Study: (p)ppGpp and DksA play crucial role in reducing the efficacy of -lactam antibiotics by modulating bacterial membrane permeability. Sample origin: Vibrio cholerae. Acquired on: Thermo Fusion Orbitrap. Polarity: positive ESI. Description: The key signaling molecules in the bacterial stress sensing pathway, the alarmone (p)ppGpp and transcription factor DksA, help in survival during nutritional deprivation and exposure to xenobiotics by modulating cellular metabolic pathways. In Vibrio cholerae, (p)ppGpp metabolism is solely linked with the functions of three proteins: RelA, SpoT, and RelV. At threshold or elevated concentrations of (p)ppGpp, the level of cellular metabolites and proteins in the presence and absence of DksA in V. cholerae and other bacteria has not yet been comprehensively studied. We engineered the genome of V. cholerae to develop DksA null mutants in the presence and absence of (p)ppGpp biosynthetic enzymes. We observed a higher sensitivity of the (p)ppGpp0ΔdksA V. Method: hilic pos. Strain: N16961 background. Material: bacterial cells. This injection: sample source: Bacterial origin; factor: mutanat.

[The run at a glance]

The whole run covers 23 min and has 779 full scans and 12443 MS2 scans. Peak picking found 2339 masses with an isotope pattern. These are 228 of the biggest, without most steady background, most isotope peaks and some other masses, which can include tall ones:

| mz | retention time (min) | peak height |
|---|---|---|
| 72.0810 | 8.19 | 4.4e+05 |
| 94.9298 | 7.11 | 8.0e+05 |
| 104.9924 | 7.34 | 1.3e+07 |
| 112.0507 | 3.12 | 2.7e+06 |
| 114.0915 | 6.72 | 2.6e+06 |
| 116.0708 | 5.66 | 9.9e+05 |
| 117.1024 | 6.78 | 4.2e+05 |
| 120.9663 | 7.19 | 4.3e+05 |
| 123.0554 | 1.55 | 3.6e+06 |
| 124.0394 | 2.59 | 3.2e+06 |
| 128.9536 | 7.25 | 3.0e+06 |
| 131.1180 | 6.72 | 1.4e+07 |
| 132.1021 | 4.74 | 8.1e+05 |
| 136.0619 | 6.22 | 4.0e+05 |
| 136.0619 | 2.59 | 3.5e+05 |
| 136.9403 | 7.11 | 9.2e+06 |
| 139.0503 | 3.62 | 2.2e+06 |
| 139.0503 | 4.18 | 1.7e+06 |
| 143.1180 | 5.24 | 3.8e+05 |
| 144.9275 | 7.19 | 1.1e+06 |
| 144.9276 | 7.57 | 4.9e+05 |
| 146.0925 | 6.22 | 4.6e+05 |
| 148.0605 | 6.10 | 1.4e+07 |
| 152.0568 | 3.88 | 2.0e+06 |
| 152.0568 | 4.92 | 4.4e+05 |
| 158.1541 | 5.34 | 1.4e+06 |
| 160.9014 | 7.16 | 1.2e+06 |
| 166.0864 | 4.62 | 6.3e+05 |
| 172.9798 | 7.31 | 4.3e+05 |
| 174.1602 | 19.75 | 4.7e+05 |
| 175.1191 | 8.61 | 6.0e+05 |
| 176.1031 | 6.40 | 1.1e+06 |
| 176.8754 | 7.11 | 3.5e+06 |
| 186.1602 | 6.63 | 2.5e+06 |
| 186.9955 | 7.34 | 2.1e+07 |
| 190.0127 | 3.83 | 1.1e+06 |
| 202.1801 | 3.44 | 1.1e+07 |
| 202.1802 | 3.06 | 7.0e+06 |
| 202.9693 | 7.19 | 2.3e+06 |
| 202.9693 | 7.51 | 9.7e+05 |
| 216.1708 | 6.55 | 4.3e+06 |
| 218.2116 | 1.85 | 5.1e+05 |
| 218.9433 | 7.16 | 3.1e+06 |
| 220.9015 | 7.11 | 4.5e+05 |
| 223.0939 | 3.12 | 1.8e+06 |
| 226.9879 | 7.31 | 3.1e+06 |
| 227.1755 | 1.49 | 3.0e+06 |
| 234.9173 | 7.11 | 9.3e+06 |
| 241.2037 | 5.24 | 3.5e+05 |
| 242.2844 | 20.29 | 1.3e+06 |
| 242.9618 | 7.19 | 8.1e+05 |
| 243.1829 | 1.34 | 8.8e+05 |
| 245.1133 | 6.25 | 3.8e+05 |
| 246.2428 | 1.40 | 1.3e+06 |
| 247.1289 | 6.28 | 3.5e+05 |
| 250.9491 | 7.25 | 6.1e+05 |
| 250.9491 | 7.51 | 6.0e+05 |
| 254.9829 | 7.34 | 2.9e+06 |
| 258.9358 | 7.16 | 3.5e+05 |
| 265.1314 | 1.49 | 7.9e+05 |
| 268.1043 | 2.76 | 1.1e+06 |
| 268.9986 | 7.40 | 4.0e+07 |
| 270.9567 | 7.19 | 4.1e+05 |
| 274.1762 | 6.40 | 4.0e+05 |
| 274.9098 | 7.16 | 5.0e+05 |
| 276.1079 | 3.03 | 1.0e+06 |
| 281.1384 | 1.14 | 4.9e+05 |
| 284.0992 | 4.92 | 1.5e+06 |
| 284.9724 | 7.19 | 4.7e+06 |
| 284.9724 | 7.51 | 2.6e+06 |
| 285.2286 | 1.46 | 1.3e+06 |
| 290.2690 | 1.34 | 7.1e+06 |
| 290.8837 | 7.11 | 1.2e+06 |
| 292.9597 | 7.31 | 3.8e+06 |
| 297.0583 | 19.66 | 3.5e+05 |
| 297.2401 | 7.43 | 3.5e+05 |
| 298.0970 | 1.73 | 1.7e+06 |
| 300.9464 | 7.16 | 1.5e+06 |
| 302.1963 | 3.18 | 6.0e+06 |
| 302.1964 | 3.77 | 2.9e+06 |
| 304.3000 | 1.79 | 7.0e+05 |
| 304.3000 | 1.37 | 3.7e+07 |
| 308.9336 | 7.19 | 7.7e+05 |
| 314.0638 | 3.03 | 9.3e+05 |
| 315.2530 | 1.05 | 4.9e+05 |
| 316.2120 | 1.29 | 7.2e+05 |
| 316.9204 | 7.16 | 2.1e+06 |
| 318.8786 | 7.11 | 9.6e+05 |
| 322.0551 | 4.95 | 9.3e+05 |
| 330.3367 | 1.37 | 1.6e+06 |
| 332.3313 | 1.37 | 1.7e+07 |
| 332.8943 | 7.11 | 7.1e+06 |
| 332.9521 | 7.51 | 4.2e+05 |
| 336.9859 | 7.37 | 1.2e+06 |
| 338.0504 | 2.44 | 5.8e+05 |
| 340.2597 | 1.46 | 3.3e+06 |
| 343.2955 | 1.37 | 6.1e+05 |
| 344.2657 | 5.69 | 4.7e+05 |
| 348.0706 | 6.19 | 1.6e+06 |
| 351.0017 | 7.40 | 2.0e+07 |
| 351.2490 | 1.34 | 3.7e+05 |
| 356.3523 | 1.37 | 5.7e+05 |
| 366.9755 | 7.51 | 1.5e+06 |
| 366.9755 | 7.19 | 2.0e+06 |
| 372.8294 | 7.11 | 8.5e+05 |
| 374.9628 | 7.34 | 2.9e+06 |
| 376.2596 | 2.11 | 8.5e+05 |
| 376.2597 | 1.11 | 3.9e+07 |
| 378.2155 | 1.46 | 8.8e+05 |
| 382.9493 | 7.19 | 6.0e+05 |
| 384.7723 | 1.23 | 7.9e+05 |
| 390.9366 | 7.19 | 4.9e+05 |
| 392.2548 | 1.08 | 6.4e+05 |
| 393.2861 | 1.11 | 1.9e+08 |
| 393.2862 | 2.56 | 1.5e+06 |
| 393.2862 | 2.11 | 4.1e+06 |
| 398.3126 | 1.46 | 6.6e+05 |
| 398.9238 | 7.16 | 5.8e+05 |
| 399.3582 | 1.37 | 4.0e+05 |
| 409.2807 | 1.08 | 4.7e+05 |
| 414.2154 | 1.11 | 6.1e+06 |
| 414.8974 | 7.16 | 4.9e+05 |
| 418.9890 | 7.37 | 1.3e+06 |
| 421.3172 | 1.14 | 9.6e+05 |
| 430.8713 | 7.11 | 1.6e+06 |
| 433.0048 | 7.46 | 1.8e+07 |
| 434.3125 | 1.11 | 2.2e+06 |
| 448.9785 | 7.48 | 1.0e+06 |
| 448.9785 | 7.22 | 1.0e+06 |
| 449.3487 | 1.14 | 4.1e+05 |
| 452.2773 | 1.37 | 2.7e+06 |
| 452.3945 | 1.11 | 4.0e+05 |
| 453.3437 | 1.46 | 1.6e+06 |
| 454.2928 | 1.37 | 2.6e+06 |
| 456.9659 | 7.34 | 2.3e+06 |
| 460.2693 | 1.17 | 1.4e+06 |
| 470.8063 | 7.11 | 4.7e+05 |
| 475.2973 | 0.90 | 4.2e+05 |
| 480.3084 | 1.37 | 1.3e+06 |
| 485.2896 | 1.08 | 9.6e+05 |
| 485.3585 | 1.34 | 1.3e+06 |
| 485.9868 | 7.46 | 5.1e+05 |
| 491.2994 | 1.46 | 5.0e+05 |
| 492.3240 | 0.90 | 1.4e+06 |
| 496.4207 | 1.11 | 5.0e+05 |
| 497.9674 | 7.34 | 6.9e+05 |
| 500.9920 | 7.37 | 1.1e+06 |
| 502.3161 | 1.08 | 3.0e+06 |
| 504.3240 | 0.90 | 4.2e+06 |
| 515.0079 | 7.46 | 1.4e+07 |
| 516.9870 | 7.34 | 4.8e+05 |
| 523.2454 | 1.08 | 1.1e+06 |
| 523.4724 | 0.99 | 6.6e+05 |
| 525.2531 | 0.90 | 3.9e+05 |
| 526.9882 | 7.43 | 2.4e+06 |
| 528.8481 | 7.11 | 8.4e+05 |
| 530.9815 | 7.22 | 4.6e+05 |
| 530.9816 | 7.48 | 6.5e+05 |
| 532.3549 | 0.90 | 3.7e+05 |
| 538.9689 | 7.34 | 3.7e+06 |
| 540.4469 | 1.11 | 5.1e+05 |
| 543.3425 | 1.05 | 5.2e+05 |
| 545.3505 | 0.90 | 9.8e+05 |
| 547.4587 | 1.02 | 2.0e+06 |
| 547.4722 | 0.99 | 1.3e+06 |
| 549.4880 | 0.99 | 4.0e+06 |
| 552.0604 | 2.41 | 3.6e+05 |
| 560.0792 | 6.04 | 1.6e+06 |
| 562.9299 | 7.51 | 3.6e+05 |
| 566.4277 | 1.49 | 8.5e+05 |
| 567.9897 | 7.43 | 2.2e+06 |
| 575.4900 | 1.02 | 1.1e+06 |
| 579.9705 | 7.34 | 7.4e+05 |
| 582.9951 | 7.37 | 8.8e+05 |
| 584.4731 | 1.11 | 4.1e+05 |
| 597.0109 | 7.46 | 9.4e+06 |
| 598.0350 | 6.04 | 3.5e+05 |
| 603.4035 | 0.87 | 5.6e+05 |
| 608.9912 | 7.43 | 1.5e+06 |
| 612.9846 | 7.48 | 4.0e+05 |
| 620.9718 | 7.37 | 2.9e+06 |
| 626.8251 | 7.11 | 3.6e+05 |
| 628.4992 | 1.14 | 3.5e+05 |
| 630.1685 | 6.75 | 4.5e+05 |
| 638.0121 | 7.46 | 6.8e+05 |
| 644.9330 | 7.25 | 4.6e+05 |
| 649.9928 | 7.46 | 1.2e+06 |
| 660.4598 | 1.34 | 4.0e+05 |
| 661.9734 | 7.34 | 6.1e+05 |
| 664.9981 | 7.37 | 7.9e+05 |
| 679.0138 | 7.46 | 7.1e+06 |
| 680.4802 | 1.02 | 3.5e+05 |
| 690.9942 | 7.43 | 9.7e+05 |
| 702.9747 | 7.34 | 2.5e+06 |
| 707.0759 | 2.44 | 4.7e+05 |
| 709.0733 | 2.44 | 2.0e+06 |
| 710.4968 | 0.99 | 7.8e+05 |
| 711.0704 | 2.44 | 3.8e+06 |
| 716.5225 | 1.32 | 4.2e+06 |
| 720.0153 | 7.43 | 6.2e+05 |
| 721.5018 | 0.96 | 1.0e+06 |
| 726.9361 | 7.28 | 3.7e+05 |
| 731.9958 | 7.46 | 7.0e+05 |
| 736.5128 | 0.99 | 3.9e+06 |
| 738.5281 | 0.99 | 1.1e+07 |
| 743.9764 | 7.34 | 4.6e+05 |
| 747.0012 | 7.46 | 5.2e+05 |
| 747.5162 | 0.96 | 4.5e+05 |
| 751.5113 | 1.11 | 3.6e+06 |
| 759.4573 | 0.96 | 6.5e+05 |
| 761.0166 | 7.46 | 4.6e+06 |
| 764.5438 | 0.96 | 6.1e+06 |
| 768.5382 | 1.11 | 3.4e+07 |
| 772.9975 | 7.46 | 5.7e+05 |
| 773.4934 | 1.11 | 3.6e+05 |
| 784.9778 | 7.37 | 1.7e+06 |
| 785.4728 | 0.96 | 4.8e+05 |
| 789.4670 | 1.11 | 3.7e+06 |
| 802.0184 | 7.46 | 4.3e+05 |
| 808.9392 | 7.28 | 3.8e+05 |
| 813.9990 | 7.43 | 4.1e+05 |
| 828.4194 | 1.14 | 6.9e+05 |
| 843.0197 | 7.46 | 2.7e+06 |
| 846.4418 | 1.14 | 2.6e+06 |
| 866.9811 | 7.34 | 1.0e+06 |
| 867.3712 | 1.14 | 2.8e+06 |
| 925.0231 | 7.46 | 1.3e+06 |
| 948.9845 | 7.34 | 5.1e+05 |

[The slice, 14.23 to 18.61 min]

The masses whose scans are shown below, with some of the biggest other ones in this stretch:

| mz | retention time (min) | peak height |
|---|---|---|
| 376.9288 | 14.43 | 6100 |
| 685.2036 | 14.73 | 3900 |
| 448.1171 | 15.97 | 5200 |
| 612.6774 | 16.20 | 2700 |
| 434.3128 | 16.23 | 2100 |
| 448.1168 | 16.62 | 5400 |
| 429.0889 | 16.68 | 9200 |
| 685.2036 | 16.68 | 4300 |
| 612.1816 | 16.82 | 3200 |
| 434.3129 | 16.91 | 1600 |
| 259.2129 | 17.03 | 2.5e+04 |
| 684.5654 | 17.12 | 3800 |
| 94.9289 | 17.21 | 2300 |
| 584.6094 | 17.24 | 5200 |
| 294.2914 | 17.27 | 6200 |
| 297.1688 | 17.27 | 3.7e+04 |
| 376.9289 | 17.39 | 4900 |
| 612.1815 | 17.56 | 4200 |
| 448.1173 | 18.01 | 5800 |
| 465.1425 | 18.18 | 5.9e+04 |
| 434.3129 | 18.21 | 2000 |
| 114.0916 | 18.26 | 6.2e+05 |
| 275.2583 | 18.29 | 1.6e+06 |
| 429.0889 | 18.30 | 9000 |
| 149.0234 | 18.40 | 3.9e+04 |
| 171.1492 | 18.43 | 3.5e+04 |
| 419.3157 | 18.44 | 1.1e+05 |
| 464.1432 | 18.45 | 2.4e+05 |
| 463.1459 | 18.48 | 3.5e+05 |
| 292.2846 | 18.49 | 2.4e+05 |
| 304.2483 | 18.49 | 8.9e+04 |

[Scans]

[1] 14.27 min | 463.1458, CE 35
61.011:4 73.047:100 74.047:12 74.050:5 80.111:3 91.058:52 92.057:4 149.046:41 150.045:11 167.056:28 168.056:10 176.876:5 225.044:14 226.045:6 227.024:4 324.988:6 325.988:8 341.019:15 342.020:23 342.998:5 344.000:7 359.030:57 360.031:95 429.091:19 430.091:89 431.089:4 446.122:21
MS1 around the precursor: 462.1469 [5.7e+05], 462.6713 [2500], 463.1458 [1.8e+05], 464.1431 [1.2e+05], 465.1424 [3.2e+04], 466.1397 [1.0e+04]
Likely siloxane background ion. Estimated probability 0.95.

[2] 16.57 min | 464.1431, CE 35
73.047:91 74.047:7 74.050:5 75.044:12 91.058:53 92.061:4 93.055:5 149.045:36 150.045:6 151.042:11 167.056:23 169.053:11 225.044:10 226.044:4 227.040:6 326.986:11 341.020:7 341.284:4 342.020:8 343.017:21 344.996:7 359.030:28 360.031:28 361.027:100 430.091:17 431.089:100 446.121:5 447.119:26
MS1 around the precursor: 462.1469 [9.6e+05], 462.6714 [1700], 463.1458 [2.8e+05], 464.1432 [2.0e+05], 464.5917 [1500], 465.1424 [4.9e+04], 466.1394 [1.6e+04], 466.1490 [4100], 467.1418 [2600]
Precursor loses NH3 to 447.119.

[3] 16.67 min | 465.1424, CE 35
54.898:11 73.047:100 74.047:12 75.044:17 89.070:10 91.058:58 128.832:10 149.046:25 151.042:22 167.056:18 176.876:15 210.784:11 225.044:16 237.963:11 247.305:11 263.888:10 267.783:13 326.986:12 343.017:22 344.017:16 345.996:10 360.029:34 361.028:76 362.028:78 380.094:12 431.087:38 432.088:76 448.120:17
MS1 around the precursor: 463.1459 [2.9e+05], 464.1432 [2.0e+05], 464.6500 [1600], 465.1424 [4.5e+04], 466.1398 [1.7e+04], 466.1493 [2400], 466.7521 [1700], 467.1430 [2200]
Likely metal adduct ion. Estimated probability 0.81.

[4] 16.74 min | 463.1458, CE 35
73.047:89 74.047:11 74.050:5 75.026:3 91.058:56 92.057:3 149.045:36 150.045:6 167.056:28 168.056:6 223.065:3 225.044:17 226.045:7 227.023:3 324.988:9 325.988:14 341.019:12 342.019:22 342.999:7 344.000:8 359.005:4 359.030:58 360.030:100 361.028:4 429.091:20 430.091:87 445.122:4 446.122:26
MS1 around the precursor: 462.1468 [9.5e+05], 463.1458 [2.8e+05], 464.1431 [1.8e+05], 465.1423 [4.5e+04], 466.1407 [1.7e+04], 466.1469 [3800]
Likely siloxane background ion. Estimated probability 0.95.

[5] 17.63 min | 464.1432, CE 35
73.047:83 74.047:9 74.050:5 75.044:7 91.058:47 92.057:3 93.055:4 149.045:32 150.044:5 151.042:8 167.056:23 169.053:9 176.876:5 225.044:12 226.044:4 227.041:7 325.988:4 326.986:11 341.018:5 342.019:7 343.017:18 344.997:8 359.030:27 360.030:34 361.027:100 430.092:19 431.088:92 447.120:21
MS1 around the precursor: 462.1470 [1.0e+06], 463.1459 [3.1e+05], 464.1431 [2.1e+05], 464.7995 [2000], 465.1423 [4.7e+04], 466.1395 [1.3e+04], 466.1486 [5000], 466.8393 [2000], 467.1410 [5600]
Precursor loses NH3 to 447.120.

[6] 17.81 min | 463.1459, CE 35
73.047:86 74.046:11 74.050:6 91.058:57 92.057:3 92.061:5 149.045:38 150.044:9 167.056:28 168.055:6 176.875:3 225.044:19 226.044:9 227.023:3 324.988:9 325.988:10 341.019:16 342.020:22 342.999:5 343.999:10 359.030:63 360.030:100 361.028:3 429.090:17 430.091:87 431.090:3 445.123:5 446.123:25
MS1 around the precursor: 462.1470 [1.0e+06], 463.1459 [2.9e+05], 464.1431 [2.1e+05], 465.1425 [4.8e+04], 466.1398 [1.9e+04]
Likely siloxane background ion. Estimated probability 0.95.

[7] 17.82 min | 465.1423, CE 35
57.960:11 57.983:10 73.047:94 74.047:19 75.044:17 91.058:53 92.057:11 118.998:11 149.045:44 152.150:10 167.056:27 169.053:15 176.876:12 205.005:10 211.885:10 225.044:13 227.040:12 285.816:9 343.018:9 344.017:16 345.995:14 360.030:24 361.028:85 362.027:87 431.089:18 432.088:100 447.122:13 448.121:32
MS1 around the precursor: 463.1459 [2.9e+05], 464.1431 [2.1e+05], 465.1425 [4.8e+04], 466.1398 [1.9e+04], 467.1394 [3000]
Likely metal adduct ion. Estimated probability 0.81.

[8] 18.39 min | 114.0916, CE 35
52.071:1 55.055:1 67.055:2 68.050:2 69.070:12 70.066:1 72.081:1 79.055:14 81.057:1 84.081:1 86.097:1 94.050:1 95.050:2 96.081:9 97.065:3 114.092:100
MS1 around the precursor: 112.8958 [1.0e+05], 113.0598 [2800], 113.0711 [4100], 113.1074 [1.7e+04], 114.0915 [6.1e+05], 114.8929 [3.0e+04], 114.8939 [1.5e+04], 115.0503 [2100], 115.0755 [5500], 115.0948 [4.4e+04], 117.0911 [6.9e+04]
The ion is C6H12NO+. Estimated probability 1.00.
Fragment ions: 114.092 precursor; 97.065 C6H9O+; 96.081 C6H10N+; 86.097 C5H12N+; 84.081 C5H10N+; 79.055 C6H7+; 72.081 C4H10N+; 70.066 C4H8N+; 69.070 C5H9+; 68.050 C4H6N+; 67.055 C5H7+; 55.055 C4H7+

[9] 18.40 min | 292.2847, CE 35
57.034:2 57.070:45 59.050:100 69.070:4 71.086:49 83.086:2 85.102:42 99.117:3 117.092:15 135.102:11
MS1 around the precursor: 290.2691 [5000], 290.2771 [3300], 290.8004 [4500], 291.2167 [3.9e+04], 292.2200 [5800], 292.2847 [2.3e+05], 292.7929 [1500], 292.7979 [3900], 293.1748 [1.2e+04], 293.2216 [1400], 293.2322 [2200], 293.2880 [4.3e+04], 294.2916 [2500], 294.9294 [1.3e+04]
Likely formula C16H34O3 ([M+NH4]+, ion C16H38NO3+). Estimated probability 0.95.
Fragment ions: 135.102 C6H15O3+; 117.092 C6H13O2+; 85.102 C6H13+; 71.086 C5H11+; 59.050 C3H7O+; 57.070 C4H9+

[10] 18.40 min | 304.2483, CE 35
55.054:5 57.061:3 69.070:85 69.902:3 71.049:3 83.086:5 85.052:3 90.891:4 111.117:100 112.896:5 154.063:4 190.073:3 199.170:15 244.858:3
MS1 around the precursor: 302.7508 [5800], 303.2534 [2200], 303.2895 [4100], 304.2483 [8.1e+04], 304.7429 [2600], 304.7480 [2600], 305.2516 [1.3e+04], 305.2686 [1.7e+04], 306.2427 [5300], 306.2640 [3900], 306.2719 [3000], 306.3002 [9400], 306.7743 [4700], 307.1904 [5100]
The ion is C16H34NO4+. Estimated probability 1.00.
Fragment ions: 199.170 C12H23O2+; 111.117 C8H15+; 83.086 C6H11+; 69.070 C5H9+; 55.054 C4H7+

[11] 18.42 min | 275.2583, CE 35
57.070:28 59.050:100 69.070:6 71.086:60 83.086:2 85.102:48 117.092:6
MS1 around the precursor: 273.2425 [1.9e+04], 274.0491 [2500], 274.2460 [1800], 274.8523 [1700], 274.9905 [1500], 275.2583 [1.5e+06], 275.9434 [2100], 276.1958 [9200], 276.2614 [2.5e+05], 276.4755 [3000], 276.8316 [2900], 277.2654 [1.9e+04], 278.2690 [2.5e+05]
Likely formula C16H34O3 ([M+H]+, ion C16H35O3+). Estimated probability 0.99.
Candidates for C16H34O3 [M+H]+, with the chance of each: 1-(1-decoxypropan-2-yloxy)propan-2-ol, CCCCCCCCCCOCC(C)OCC(C)O (11%); CC(C)CCCC(C)CCOCC(C)OCC(C)O (in silico) (8%); something else (81%)
Fragment ions: 117.092 C6H13O2+; 85.102 C6H13+; 71.086 C5H11+; 69.070 C5H9+; 59.050 C3H7O+; 57.070 C4H9+

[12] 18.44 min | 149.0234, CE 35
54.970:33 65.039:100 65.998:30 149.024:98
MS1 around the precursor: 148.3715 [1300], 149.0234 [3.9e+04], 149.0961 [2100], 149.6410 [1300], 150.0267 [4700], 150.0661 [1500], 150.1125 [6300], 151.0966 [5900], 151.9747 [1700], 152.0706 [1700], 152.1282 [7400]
The ion is C8H5O3+. May be an in-source fragment. Estimated probability 0.98.
Fragment ions: 149.024 precursor; 65.039 C5H5+

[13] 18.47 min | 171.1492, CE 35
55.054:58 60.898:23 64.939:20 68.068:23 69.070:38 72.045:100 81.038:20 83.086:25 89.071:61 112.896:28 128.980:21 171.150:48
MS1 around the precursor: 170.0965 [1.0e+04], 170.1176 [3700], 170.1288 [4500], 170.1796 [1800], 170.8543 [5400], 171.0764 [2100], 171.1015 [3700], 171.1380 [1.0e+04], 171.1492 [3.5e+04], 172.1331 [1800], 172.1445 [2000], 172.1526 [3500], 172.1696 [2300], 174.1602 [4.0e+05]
Likely formula C9H18N2O ([M+H]+, ion C9H19N2O+). Estimated probability 0.94.
Candidates for C9H18N2O [M+H]+, with the chance of each: 3-Cyclohexyl-1,1-dimethylurea, CN(C)C(=O)NC1CCCCC1 (38%); something else (62%)
Fragment ions: 171.150 precursor; 89.071 C3H9N2O+; 83.086 C6H11+; 72.045 C3H6NO+; 69.070 C5H9+; 55.054 C4H7+

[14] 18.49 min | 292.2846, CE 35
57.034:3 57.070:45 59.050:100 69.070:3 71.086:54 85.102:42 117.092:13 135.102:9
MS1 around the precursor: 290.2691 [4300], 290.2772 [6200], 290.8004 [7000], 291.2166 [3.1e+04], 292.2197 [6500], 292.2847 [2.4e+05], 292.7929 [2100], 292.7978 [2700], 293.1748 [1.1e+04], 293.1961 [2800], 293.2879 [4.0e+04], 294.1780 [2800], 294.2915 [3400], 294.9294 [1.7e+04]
Likely formula C16H34O3 ([M+NH4]+, ion C16H38NO3+). Estimated probability 0.95.
Fragment ions: 135.102 C6H15O3+; 117.092 C6H13O2+; 85.102 C6H13+; 71.086 C5H11+; 59.050 C3H7O+; 57.070 C4H9+

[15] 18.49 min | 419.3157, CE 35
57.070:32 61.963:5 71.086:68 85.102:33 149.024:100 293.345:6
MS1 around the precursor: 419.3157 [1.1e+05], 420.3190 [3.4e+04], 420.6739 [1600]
Precursor ion composition C26H43O4+; no structure assigned.
Fragment ions: 149.024 C8H5O3+; 85.102 C6H13+; 71.086 C5H11+; 57.070 C4H9+

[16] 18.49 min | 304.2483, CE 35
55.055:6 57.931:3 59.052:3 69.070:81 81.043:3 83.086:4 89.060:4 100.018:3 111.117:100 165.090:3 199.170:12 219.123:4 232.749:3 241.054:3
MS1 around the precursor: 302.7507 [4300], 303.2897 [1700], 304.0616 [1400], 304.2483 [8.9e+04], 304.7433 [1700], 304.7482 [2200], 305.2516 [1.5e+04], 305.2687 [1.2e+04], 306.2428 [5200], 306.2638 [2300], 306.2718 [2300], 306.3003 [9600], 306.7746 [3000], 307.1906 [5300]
The ion is C16H34NO4+. Estimated probability 1.00.
Fragment ions: 199.170 C12H23O2+; 111.117 C8H15+; 83.086 C6H11+; 69.070 C5H9+; 55.055 C4H7+

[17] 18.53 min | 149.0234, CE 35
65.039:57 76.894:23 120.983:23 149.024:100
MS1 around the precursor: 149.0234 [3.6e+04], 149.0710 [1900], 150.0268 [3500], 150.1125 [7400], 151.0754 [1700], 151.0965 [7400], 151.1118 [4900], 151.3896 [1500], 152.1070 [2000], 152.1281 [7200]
The ion is C8H5O3+. May be an in-source fragment. Estimated probability 0.95.
Fragment ions: 149.024 precursor; 65.039 C5H5+

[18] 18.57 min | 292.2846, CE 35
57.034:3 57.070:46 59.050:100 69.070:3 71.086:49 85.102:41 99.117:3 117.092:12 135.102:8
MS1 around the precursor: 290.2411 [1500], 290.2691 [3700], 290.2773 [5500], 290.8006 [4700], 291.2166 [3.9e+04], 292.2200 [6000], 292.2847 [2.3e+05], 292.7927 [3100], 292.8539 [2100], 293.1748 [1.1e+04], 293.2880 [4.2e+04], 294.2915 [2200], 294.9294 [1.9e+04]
Likely formula C16H34O3 ([M+NH4]+, ion C16H38NO3+). Estimated probability 0.95.
Fragment ions: 135.102 C6H15O3+; 117.092 C6H13O2+; 85.102 C6H13+; 71.086 C5H11+; 59.050 C3H7O+; 57.070 C4H9+

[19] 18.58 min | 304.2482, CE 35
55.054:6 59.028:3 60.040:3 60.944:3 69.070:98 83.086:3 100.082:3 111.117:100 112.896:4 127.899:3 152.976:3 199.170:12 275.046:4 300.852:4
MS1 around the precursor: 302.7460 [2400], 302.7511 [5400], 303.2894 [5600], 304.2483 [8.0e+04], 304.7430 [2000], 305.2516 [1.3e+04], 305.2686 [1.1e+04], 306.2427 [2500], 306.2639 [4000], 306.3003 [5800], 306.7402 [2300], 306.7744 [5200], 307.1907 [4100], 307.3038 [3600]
Best structure, with high confidence: 2,2,4-Trimethyl-1,3-pentadienol diisobutyrate, CC(C)C(=O)OCC(C)(C)C(OC(=O)C(C)C)C(C)C (C16H30O4, [M+NH4]+). Estimated probability 0.90.
Candidates for C16H30O4 [M+NH4]+, with the chance of each: 2,2,4-Trimethyl-1,3-pentadienol diisobutyrate, CC(C)C(=O)OCC(C)(C)C(OC(=O)C(C)C)C(C)C (90%); something else (10%)
Fragment ions: 199.170 C12H23O2+; 111.117 C8H15+; 69.070 C5H9+; 55.054 C4H7+

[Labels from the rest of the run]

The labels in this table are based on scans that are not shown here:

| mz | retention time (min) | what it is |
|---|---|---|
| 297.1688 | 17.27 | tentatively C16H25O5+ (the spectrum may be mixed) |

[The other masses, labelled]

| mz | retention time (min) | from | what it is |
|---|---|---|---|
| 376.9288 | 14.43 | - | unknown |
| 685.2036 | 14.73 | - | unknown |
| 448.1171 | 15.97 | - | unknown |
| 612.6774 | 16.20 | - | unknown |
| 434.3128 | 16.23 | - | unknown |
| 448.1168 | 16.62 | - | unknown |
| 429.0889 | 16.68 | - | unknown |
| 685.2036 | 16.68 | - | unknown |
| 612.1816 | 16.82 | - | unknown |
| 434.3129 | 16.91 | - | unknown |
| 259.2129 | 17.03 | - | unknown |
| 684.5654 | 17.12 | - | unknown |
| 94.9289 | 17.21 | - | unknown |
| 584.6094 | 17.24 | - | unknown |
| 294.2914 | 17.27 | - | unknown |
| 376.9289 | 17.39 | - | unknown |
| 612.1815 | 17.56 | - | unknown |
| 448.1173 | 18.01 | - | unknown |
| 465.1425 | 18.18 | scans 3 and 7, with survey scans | probably an isotope peak of 462.1469 |
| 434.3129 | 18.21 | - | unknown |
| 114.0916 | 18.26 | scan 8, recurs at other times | C6H12NO+ (perhaps background, or a peak's tail) |
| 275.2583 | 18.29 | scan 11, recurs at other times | probably C16H34O3 [M+H]+ (perhaps background, or a peak's tail) |
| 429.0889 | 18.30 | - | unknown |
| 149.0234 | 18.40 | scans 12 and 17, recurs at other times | C8H5O3+ (perhaps background, or a peak's tail) |
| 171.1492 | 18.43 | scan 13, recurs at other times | probably C9H18N2O [M+H]+ (perhaps background, or a peak's tail) |
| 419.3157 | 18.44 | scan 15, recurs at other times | C26H43O4+ (perhaps background, or a peak's tail) |
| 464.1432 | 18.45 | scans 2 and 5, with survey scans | probably an isotope peak of 462.1469 |
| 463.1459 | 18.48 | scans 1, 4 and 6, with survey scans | probably an isotope peak of 462.1469 |
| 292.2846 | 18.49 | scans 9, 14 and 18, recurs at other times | probably C16H34O3 [M+NH4]+ (perhaps background, or a peak's tail) |
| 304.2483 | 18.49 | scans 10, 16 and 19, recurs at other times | 2,2,4-Trimethyl-1,3-pentadienol diisobutyrate, C16H30O4 [M+NH4]+, usually a lab contaminant (perhaps background, or a peak's tail) |